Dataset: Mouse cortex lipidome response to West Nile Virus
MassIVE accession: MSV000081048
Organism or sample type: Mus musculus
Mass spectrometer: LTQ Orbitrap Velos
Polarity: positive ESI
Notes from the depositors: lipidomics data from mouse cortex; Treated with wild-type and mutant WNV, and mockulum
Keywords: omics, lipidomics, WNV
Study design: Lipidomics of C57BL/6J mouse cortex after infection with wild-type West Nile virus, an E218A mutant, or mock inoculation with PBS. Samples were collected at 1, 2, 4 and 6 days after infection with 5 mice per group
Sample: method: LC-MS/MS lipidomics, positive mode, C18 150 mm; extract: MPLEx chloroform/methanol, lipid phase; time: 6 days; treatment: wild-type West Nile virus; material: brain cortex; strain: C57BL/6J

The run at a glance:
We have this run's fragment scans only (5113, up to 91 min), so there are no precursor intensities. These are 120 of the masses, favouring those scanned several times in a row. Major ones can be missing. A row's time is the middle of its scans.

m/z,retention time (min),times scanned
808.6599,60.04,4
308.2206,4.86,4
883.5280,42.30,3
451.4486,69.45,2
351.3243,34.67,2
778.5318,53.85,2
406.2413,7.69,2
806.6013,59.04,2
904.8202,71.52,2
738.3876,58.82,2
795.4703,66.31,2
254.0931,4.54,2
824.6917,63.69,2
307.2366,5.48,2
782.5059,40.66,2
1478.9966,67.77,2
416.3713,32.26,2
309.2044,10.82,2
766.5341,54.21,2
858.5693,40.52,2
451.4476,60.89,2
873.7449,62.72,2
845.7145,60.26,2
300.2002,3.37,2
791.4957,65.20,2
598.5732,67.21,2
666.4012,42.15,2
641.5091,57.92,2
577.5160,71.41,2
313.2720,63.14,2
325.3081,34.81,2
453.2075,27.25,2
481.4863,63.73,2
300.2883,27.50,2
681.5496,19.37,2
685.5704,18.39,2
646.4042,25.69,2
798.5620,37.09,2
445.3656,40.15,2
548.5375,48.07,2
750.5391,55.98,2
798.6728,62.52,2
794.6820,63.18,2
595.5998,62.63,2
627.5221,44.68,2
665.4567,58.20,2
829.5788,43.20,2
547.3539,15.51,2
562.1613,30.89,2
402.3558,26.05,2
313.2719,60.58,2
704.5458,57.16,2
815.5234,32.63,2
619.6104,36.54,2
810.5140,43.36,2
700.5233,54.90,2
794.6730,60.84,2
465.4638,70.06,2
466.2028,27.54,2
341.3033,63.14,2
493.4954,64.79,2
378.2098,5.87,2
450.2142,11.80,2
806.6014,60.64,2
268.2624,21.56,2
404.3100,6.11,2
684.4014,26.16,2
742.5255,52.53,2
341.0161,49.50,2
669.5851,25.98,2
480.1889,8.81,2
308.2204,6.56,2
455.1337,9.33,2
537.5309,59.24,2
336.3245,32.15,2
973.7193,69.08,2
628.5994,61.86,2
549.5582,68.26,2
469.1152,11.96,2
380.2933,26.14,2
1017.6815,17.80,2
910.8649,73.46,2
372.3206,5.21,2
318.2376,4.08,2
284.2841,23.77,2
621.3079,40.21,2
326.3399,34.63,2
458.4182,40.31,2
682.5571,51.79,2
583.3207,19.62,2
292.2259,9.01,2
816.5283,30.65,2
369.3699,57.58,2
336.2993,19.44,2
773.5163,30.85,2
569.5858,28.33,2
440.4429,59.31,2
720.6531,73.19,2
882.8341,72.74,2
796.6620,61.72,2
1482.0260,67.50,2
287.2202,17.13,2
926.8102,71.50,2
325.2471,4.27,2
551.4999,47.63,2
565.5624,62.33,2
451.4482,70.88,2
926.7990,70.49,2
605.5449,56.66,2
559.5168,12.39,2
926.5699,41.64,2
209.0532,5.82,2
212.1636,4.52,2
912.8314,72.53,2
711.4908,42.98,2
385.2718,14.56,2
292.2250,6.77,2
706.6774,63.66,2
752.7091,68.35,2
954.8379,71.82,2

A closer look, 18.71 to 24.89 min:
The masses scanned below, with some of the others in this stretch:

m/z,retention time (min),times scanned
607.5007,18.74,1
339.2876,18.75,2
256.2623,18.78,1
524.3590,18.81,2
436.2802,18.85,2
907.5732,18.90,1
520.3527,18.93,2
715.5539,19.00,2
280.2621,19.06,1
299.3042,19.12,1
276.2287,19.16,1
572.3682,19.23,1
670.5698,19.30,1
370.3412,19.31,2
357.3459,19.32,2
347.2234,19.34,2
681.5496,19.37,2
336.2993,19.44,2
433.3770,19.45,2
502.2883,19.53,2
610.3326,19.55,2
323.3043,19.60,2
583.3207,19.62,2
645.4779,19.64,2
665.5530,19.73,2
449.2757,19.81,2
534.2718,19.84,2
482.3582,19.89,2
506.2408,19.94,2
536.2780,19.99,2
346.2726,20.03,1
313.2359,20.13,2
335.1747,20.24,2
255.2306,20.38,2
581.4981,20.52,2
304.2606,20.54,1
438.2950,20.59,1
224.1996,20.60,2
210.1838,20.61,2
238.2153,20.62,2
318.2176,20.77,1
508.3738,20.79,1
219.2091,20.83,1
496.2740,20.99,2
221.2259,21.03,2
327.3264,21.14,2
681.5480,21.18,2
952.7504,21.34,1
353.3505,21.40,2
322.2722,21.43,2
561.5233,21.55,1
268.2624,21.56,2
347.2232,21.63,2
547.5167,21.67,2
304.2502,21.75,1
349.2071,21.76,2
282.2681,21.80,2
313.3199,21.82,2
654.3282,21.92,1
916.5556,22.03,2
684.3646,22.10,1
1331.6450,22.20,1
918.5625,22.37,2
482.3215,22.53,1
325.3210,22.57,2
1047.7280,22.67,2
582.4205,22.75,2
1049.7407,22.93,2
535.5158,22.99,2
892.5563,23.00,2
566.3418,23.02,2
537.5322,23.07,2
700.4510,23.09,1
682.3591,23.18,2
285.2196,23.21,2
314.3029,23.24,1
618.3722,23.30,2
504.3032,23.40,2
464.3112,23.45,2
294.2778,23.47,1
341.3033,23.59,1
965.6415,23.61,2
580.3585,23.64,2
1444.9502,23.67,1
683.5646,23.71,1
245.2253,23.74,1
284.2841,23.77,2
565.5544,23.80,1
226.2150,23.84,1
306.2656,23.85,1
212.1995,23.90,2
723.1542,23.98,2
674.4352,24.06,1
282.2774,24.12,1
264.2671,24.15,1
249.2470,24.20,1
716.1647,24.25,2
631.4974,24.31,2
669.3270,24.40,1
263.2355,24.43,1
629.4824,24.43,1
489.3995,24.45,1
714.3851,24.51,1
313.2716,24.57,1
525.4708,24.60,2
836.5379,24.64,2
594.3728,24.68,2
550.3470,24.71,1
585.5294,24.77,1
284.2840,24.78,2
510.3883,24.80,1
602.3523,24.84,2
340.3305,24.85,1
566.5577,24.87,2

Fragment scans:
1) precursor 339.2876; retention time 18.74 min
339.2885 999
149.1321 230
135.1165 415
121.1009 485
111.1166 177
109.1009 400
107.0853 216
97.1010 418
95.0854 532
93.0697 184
Ion C21H39O3+, likely [M+H-H2O]+ of C21H40O4; structure open. Estimated probability 0.84.
Peak assignments:
- 339.2885 precursor
- 149.1321 C11H17+
- 135.1165 C10H15+
- 121.1009 C9H13+
- 111.1166 C8H15+
- 109.1009 C8H13+
- 107.0853 C8H11+
- 97.1010 C7H13+
- 95.0854 C7H11+
- 93.0697 C7H9+

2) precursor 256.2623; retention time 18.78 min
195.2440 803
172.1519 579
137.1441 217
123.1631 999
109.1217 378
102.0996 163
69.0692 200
Ion formula probably C16H34NO+. Much of the strong signal is not assigned to this ion.

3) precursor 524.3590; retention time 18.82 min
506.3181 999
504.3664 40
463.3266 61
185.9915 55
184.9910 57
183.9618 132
Ion formula probably C26H53NO7P+. The selected precursor is its M+2 isotope peak.

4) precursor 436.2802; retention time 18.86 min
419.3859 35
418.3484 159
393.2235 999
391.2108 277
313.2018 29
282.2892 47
Ion formula C21H43NO6P+; adduct and structure open. A better scan would help confirm this. Much of the strong signal is not assigned to this ion.

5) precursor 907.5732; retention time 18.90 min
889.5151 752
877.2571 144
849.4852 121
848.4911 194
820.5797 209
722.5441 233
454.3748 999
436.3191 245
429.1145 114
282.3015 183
Ion formula probably C42H89N2O14P2+. This ion alone may not settle the call. Estimated probability 0.89.
Peak assignments:
- 820.5797 C40H88NO11P2+

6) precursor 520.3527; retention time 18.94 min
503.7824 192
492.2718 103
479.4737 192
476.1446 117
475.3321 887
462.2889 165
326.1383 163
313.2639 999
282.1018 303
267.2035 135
[M+NH4]+ of C30H47O4P; best candidate, uncertain: bis(2,4-ditert-butylphenyl) ethyl phosphate, CCOP(=O)(Oc1ccc(C(C)(C)C)cc1C(C)(C)C)Oc1ccc(C(C)(C)C)cc1C(C)(C)C. A better scan would help confirm this. Estimated probability 0.58.
Ranked candidates for C30H47O4P [M+NH4]+:
- bis(2,4-ditert-butylphenyl) ethyl phosphate, CCOP(=O)(Oc1ccc(C(C)(C)C)cc1C(C)(C)C)Oc1ccc(C(C)(C)C)cc1C(C)(C)C, p=0.58
- not listed, p=0.42
Peak assignments:
- 475.3321 C29H48O3P+
- 462.2889 C27H43O4P+•
- 282.1018 C14H19O4P+•

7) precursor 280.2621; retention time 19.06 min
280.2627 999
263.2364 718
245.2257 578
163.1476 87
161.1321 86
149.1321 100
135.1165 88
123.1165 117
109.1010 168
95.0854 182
Likely the lipid FA 18:2 amide (C18H33NO, [M+H]+). Estimated probability 0.73.
Peak assignments:
- 280.2627 precursor
- 263.2364 C18H31O+
- 245.2257 C18H29+
- 163.1476 C12H19+
- 149.1321 C11H17+
- 135.1165 C10H15+
- 123.1165 C9H15+
- 109.1010 C8H13+
- 95.0854 C7H11+

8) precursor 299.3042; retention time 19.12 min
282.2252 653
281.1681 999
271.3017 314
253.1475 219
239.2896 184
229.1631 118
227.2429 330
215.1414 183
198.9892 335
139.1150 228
Ion formula probably C18H39N2O+. Much of the strong signal is not assigned to this ion.

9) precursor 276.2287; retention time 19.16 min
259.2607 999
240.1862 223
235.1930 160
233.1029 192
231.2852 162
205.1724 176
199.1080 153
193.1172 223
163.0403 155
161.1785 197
Ion formula C16H31NNaO+; adduct and structure open. This ion alone may not settle the call. Much of the strong signal is not assigned to this ion.

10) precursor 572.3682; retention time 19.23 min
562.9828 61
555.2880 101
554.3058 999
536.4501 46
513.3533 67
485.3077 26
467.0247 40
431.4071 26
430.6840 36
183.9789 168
Ion formula C30H55NO7P+; adduct and structure open. A better scan would help confirm this. Much of the strong signal is not assigned to this ion.

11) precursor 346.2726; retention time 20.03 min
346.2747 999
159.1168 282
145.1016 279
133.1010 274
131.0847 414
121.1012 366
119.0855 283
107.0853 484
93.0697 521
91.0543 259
Ion formula C22H36NO2+; adduct and structure open. Estimated probability 1.00.
Peak assignments:
- 346.2747 precursor
- 159.1168 C12H15+
- 145.1016 C11H13+
- 133.1010 C10H13+
- 131.0847 C10H11+
- 121.1012 C9H13+
- 119.0855 C9H11+
- 107.0853 C8H11+
- 93.0697 C7H9+
- 91.0543 C7H7+

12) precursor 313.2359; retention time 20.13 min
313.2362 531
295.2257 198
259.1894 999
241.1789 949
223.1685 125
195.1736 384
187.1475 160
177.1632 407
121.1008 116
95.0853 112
Ion formula probably C18H33O4+. Estimated probability 0.67.
Ranked candidates for C18H32O4 [M+H]+:
- 1,6-dioxacycloicosane-7,20-dione, O=C1CCCCCCCCCCCCC(=O)OCCCCO1, p=0.38
- not listed, p=0.62
Peak assignments:
- 313.2362 precursor
- 295.2257 C18H31O3+
- 259.1894 C14H27O4+
- 241.1789 C14H25O3+
- 223.1685 C14H23O2+
- 195.1736 C13H23O+
- 177.1632 C13H21+
- 121.1008 C9H13+
- 95.0853 C7H11+

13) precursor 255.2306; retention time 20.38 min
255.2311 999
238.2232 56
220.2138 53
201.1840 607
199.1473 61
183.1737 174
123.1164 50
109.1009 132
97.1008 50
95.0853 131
Ion formula C16H31O2+; adduct and structure open. Estimated probability 0.99.
Peak assignments:
- 255.2311 precursor
- 201.1840 C12H25O2+
- 183.1737 C12H23O+
- 123.1164 C9H15+
- 109.1009 C8H13+
- 97.1008 C7H13+
- 95.0853 C7H11+

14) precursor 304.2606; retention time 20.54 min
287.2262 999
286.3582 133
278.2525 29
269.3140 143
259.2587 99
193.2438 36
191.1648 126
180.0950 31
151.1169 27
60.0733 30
Ion formula probably C20H34NO+. A better scan would help confirm this.

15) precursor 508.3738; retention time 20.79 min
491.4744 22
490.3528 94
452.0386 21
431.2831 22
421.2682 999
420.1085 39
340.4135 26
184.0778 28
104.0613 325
Ion formula probably C26H55NO6P+.

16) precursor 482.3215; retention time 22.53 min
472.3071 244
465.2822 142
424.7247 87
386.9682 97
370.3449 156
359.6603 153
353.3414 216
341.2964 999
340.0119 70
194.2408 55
Candidate ion formulas, none certain: C23H49NO7P+ 0.09.

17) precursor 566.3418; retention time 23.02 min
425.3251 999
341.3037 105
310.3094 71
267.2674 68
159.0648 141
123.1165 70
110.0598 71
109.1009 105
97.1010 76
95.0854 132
Ion formula C27H53NO9P+; adduct and structure open. Estimated probability 1.00. Likely class: Glycerophospholipids.
Peak assignments:
- 425.3251 C25H45O5+
- 341.3037 C21H41O3+
- 310.3094 C20H40NO+
- 267.2674 C18H35O+
- 159.0648 C7H11O4+
- 123.1165 C9H15+
- 110.0598 C6H8NO+
- 109.1009 C8H13+
- 97.1010 C7H13+
- 95.0854 C7H11+

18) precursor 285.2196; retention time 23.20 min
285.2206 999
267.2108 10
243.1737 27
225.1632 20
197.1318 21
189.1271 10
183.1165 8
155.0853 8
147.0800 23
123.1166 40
Ion formula C20H29O+; adduct and structure open. Estimated probability 1.00. Likely class: Prenol lipids.
Peak assignments:
- 285.2206 precursor
- 267.2108 C20H27+
- 243.1737 C17H23O+
- 225.1632 C17H21+
- 197.1318 C15H17+
- 189.1271 C13H17O+
- 183.1165 C14H15+
- 155.0853 C12H11+
- 147.0800 C10H11O+
- 123.1166 C9H15+

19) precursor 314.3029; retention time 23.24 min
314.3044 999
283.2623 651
Ion formula C19H40NO2+; adduct and structure open. Estimated probability 1.00.
Peak assignments:
- 314.3044 precursor
- 283.2623 C18H35O2+

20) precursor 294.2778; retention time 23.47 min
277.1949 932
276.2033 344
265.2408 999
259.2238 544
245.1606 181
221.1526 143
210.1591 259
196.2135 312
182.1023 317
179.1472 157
Ion formula probably C19H36NO+. Much of the strong signal is not assigned to this ion.

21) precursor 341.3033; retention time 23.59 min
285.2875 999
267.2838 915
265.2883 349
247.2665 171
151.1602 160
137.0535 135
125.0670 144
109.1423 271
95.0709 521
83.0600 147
Ion formula C21H41O3+; adduct and structure open. A better scan would help confirm this.

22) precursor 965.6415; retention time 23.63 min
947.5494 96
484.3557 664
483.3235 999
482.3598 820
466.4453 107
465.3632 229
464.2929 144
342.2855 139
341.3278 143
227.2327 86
Ion formula probably C46H97N2O14P2+. The selected precursor is its M+2 isotope peak. Estimated probability 0.72.

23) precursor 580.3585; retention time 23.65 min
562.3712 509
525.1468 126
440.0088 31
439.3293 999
A weak lead: PE 23:1;O, C28H54NO9P, [M+H]+. A better scan would help confirm this. Estimated probability 0.70.
Peak assignments:
- 439.3293 C25H45NO5+•

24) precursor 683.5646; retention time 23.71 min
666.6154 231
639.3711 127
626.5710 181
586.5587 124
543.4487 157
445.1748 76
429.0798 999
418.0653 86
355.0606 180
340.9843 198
Likely siloxane background ion. A better scan would help confirm this. Estimated probability 0.93.

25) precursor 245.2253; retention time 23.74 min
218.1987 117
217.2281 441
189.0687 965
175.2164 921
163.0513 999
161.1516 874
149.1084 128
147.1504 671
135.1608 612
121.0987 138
Ion formula probably C18H29+. Possibly formed in the source. Much of the strong signal is not assigned to this ion.

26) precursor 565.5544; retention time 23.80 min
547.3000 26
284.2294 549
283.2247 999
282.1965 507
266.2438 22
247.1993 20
Ion formula probably C36H71N2O2+. The selected precursor is its M+2 isotope peak.

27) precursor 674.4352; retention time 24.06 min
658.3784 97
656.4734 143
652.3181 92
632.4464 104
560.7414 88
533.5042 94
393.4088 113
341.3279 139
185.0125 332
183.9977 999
Candidate ion formulas, none certain: C33H66NNaO9P+ 0.13.

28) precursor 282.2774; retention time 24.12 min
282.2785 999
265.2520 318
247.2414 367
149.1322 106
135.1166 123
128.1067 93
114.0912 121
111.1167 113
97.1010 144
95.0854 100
A weak lead: FA 18:1 amide, C18H35NO, [M+H]+. Estimated probability 0.50.
Peak assignments:
- 282.2785 precursor
- 265.2520 C18H33O+
- 247.2414 C18H31+
- 149.1322 C11H17+
- 135.1166 C10H15+
- 128.1067 C7H14NO+
- 114.0912 C6H12NO+
- 111.1167 C8H15+
- 97.1010 C7H13+
- 95.0854 C7H11+

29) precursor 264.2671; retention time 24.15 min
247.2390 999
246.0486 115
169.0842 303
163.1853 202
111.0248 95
Ion formula probably C18H34N+.

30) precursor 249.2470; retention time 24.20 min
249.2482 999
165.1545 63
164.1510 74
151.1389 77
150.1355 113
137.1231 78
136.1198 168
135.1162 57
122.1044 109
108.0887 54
Unassigned.

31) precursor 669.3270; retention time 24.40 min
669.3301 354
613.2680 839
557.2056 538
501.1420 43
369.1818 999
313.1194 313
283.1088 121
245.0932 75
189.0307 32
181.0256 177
Precursor loses C4H8 to 613.2680. Candidate ion formulas, none certain: C41H46N2NaO5+ 0.22.

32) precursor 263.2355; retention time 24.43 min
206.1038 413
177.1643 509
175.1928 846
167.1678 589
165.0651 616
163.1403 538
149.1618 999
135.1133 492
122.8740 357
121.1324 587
Ion formula C18H31O+; adduct and structure open. A better scan would help confirm this. Much of the strong signal is not assigned to this ion.

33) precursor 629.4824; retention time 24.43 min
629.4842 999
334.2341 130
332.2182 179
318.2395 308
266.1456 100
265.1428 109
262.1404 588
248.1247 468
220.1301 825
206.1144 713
Ion C36H66N2NaO5+, likely [M+Na]+ of C36H66N2O5; structure open. Estimated probability 0.76.
Peak assignments:
- 629.4842 precursor
- 334.2341 C18H33NNaO3+
- 332.2182 C18H31NNaO3+
- 318.2395 C18H33NNaO2+
- 265.1428 C15H21O4+
- 262.1404 C13H21NNaO3+
- 248.1247 C12H19NNaO3+
- 220.1301 C11H19NNaO2+
- 206.1144 C10H17NNaO2+

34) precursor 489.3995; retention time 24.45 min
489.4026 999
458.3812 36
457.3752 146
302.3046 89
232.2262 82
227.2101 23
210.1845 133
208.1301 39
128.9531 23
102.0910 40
Precursor loses CH4O to 457.3752. Small ions: 102.0910 C5H12NO+.

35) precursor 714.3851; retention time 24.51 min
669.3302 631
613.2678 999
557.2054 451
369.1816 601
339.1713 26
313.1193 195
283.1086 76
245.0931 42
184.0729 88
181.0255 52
Precursor loses C2H7N to 669.3302. Candidate ion formulas, none certain: C30H61NNaO16+ 0.11.

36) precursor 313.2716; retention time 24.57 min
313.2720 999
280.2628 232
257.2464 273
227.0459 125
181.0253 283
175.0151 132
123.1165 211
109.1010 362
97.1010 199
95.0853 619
A weak lead: MG 16:0, C19H38O4, [M+H-H2O]+. Estimated probability 0.68.
Peak assignments:
- 313.2720 precursor
- 257.2464 C16H33O2+
- 123.1165 C9H15+
- 109.1010 C8H13+
- 97.1010 C7H13+
- 95.0853 C7H11+

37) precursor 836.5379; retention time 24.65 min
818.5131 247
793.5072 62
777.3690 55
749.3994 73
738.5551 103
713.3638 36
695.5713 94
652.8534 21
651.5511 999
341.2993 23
Ion formula C46H79NO10P+; adduct and structure open. Estimated probability 0.96. Likely class: Glycerophospholipids. A better scan would help confirm this.
Peak assignments:
- 738.5551 C43H79O7P+•
- 651.5511 C40H75O6+

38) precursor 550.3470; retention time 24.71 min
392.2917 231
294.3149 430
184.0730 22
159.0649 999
Tentatively CCCCCCCCCCCCC=COCC(COP(=O)(O)OCCNC(=O)CCCCC)OC(C)=O or a related isomer (C27H52NO8P, [M+H]+). Estimated probability 0.51. Likely class: Glycerophospholipids.
Peak assignments:
- 392.2917 C20H43NO4P+
- 294.3149 C20H40N+
- 159.0649 C7H11O4+

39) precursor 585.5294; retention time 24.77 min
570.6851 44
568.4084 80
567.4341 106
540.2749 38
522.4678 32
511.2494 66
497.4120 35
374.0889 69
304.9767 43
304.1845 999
Ion formula probably C36H70N2NaO2+. This ion alone may not settle the call.

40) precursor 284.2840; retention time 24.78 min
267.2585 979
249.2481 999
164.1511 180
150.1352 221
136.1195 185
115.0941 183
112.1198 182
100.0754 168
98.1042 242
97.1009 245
Precursor loses NH3 to 267.2585, H2O + NH3 to 249.2481.

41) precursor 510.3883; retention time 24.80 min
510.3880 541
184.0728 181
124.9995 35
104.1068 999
Likely the lipid LPC O-18:0 (C26H56NO6P, [M+H]+). Estimated probability 0.75.
Peak assignments:
- 510.3880 precursor
- 184.0728 C5H15NO4P+
- 104.1068 C5H14NO+

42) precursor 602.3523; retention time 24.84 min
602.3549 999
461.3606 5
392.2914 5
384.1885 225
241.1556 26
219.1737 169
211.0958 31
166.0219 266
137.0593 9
[M+Na]+ of C34H49N3O5, probably Cn1c(=O)n(Cc2cc(C(C)(C)C)c(O)c(C(C)(C)C)c2)c(=O)n(Cc2cc(C(C)(C)C)c(O)c(C(C)(C)C)c2)c1=O. Estimated probability 0.77. Likely class: Benzene and substituted derivatives.
Ranked candidates for C34H49N3O5 [M+Na]+:
- Cn1c(=O)n(Cc2cc(C(C)(C)C)c(O)c(C(C)(C)C)c2)c(=O)n(Cc2cc(C(C)(C)C)c(O)c(C(C)(C)C)c2)c1=O, p=0.77
- not listed, p=0.23
Peak assignments:
- 602.3549 precursor
- 384.1885 C19H27N3NaO4+
- 241.1556 C15H22NaO+
- 219.1737 C15H23O+ (piece *Cc1cc(C(C)(C)C)c(O)c(C(C)(C)C)c1)
- 211.0958 C11H15O4+
- 166.0219 C4H5N3NaO3+

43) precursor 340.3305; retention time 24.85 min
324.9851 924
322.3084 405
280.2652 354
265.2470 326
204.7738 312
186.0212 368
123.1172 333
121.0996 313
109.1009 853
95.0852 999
Ion formula probably C20H42N3O+. A better scan would help confirm this.

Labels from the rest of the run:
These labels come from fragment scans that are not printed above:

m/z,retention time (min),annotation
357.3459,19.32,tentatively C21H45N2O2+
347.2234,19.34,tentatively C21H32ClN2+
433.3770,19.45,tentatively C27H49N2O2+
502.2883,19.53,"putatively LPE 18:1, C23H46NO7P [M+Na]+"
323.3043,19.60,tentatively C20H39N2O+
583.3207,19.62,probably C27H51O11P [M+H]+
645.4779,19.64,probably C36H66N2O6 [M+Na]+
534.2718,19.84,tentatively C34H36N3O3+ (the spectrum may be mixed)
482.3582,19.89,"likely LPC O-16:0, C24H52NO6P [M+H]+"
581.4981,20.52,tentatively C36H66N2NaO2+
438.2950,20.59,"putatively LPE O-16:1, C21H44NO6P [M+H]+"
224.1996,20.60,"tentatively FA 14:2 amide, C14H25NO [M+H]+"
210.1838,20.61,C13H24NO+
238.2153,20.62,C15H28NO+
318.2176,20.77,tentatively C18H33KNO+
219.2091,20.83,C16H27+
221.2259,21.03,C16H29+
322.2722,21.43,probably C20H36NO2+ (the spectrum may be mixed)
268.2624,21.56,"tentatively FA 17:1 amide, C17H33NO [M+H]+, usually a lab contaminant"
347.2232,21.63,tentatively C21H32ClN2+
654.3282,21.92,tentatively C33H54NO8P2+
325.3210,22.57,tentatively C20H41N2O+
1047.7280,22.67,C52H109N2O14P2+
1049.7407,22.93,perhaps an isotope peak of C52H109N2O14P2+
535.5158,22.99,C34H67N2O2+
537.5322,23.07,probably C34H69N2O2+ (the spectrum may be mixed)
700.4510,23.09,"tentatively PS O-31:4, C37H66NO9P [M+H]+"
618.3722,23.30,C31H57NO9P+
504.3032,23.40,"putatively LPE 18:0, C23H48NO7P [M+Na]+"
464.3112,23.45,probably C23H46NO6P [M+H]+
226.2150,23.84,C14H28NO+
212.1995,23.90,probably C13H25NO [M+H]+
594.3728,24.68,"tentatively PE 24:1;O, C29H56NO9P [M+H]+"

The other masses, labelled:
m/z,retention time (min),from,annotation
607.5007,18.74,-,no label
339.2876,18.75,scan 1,probably C21H40O4 [M+H-H2O]+
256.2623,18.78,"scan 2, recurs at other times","tentatively C16H34NO+ (the spectrum may be mixed) (perhaps background, or a peak's tail)"
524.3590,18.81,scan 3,perhaps an isotope peak of C26H53NO7P+
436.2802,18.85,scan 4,probably C21H43NO6P+ (the spectrum may be mixed)
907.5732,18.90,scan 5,tentatively C42H89N2O14P2+
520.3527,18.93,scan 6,"tentatively bis(2,4-ditert-butylphenyl) ethyl phosphate, C30H47O4P [M+NH4]+, usually a lab contaminant"
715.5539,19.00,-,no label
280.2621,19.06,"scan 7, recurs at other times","likely FA 18:2 amide, C18H33NO [M+H]+ (perhaps background, or a peak's tail)"
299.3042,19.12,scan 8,tentatively C18H39N2O+ (the spectrum may be mixed)
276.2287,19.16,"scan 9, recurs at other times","probably C16H31NNaO+ (the spectrum may be mixed) (perhaps background, or a peak's tail)"
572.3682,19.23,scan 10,probably C30H55NO7P+ (the spectrum may be mixed)
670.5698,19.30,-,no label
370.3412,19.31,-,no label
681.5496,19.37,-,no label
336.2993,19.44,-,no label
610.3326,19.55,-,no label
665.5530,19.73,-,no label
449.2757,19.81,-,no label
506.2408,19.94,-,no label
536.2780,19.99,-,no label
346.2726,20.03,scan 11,C22H36NO2+
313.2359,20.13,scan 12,tentatively C18H33O4+
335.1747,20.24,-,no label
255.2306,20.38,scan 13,C16H31O2+
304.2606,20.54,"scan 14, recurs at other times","tentatively C20H34NO+ (perhaps background, or a peak's tail)"
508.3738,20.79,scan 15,tentatively C26H55NO6P+
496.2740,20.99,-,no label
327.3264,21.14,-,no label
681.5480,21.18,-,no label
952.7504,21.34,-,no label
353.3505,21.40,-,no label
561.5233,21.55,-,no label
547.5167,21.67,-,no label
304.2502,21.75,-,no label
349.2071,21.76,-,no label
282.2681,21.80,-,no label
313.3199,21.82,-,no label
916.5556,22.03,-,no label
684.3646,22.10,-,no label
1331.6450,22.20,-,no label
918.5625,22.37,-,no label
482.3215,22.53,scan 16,no label
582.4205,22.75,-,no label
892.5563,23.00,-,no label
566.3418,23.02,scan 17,C27H53NO9P+
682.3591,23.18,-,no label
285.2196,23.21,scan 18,C20H29O+
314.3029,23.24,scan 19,C19H40NO2+
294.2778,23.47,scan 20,tentatively C19H36NO+ (the spectrum may be mixed)
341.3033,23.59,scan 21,probably C21H41O3+
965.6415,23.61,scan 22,perhaps an isotope peak of C46H97N2O14P2+
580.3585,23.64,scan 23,"tentatively PE 23:1;O, C28H54NO9P [M+H]+"
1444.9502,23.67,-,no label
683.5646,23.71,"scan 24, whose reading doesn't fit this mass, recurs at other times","no label (perhaps background, or a peak's tail)"
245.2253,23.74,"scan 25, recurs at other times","tentatively C18H29+ (the spectrum may be mixed) (perhaps background, or a peak's tail)"
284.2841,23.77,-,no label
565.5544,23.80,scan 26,perhaps an isotope peak of C36H71N2O2+
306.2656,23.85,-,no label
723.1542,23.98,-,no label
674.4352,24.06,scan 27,no label
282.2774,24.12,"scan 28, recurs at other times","tentatively FA 18:1 amide, C18H35NO [M+H]+, usually a lab contaminant (perhaps background, or a peak's tail)"
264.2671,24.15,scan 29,tentatively C18H34N+
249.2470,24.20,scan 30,no label
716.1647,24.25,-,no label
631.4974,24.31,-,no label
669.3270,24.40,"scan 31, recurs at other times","no label (perhaps background, or a peak's tail)"
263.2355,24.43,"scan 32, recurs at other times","probably C18H31O+ (the spectrum may be mixed) (perhaps background, or a peak's tail)"
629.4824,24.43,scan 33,probably C36H66N2O5 [M+Na]+
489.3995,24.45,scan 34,no label
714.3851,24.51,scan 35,no label
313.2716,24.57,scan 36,"tentatively MG 16:0, C19H38O4 [M+H-H2O]+"
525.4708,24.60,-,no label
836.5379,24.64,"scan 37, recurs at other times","probably C46H79NO10P+ (perhaps background, or a peak's tail)"
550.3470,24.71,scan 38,"tentatively CCCCCCCCCCCCC=COCC(COP(=O)(O)OCCNC(=O)CCCCC)OC(C)=O or an isomer, C27H52NO8P [M+H]+"
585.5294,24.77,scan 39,tentatively C36H70N2NaO2+
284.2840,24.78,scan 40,no label
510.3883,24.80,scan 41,"likely LPC O-18:0, C26H56NO6P [M+H]+"
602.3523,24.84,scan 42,"likely Cn1c(=O)n(Cc2cc(C(C)(C)C)c(O)c(C(C)(C)C)c2)c(=O)n(Cc2cc(C(C)(C)C)c(O)c(C(C)(C)C)c2)c1=O, C34H49N3O5 [M+Na]+, usually a lab contaminant"
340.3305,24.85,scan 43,tentatively C20H42N3O+
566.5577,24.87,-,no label